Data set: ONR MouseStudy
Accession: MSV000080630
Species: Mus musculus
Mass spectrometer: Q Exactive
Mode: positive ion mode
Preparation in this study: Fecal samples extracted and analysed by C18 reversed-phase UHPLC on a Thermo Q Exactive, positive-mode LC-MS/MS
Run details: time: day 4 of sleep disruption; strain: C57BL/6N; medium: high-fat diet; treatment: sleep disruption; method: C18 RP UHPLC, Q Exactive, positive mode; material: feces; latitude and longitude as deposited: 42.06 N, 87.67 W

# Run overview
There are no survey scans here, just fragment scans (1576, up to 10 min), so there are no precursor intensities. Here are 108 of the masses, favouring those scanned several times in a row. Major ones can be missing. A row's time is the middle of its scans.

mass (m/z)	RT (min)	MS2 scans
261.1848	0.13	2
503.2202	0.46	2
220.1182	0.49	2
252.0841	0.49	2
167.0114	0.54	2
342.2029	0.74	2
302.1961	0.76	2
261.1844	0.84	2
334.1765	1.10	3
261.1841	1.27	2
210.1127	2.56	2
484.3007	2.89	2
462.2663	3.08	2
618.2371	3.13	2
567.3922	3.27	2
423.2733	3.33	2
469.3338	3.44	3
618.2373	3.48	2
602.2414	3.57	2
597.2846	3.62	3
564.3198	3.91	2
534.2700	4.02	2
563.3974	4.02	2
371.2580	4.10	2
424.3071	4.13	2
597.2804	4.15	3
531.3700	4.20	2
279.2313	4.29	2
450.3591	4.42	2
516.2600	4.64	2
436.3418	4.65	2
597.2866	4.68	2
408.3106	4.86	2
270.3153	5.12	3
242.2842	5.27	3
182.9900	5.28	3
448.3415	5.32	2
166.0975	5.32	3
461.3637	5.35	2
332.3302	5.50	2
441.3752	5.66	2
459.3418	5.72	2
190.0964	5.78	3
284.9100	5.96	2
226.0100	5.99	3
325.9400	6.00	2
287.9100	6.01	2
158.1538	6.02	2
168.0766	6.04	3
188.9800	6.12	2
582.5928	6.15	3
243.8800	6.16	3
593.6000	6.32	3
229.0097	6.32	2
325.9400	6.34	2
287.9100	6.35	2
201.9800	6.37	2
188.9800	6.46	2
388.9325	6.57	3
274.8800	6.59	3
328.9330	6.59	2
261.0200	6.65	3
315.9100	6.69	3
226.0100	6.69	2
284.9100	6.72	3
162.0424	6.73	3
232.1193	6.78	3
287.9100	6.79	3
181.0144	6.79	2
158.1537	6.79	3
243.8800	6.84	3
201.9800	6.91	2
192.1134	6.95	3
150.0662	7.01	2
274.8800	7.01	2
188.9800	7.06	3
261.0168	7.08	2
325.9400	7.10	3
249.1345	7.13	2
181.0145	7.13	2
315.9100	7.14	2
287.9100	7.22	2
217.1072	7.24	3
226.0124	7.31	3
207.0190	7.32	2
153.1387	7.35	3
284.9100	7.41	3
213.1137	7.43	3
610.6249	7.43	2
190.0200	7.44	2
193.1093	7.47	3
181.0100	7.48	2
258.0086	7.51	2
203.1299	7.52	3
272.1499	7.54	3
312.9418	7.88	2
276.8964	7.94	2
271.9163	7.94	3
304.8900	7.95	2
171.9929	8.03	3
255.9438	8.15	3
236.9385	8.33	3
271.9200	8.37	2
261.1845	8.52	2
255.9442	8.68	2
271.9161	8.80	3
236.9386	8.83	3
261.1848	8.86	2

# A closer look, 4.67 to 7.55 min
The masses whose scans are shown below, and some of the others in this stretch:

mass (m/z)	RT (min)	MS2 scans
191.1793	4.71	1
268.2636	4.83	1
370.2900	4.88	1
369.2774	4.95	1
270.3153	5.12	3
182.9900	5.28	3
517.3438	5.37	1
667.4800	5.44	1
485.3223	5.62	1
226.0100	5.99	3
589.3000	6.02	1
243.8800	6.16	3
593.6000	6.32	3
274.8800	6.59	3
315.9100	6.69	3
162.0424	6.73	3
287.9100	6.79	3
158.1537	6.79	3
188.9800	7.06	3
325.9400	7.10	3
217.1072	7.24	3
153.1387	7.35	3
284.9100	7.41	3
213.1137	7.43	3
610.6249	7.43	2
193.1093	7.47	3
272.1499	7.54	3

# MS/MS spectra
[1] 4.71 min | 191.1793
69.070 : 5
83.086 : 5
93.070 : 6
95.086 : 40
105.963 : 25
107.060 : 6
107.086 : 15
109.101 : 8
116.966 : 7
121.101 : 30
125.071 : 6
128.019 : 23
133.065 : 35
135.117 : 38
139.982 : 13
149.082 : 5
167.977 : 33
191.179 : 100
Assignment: The ion is C14H23+.

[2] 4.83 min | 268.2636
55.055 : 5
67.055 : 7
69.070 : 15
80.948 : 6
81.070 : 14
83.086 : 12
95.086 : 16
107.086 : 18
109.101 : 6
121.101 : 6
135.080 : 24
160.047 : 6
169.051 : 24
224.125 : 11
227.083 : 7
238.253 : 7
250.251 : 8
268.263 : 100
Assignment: The ion is C17H34NO+. Estimated probability 0.98.

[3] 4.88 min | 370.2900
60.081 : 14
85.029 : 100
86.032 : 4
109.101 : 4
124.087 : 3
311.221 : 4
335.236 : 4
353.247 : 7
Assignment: Fragments with one fitting formula: 85.029 C4H5O2+, 60.081 C3H10N+.

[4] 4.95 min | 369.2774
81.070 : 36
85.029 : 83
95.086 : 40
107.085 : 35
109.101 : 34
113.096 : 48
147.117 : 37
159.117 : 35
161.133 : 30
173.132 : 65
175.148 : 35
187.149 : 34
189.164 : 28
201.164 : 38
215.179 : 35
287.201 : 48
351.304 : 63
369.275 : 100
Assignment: Fragments with one fitting formula: 173.132 C13H17+, 147.117 C11H15+, 113.096 C7H13O+, 95.086 C7H11+, 85.029 C4H5O2+.

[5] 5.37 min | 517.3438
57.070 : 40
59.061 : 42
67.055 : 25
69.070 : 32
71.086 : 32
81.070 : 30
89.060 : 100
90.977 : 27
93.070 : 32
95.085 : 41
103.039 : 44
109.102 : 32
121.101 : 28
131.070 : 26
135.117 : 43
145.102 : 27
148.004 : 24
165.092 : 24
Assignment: Fragments with one fitting formula: 135.117 C10H15+, 103.039 C4H7O3+, 95.085 C7H11+, 89.060 C4H9O2+, 59.061 C2H7N2+.

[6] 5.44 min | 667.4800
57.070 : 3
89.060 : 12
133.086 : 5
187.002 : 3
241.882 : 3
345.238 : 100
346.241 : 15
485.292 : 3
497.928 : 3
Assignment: Formula candidates: C37H68N2O6P+ 0.11. Fragments with one fitting formula: 133.086 C6H13O3+, 89.060 C4H9O2+.

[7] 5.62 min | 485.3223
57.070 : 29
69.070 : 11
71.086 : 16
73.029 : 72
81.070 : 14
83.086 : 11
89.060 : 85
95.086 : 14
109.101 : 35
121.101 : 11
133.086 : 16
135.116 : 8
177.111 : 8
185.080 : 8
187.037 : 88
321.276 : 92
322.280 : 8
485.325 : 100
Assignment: Fragments with one fitting formula: 109.101 C8H13+, 89.060 C4H9O2+, 73.029 C3H5O2+, 71.086 C5H11+, 57.070 C4H9+.

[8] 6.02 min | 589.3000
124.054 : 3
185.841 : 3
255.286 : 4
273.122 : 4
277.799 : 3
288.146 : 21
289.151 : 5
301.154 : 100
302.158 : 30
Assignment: Tentative composition C33H41N4O6+. Estimated probability 0.78.

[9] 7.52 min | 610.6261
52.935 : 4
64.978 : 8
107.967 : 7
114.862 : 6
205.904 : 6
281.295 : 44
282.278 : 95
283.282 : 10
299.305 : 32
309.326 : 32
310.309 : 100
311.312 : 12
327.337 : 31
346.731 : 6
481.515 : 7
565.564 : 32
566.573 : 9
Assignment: Tentative composition C38H80N3O2+. This ion alone may not settle the call. Estimated probability 0.82.

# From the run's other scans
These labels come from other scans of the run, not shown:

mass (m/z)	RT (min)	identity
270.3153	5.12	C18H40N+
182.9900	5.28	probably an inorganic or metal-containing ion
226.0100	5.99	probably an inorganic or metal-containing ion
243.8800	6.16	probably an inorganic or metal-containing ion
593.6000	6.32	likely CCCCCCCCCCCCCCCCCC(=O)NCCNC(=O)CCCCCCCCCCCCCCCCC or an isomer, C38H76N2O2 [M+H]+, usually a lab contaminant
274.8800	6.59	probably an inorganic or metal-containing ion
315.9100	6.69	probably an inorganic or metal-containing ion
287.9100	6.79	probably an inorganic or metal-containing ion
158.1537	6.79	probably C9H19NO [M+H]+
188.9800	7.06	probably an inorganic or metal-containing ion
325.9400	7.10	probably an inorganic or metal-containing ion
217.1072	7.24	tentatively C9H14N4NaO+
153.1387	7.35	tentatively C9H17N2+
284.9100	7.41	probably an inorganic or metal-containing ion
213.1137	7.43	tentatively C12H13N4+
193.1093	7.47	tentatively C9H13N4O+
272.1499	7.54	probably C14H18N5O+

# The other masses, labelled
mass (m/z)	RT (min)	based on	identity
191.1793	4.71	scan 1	probably C14H23+
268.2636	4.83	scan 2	C17H34NO+
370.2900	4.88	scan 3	unknown
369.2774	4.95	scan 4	unknown
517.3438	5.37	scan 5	unknown
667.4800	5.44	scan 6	unknown
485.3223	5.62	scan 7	unknown
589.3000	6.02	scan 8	tentatively C33H41N4O6+
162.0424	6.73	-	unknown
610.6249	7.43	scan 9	tentatively C38H80N3O2+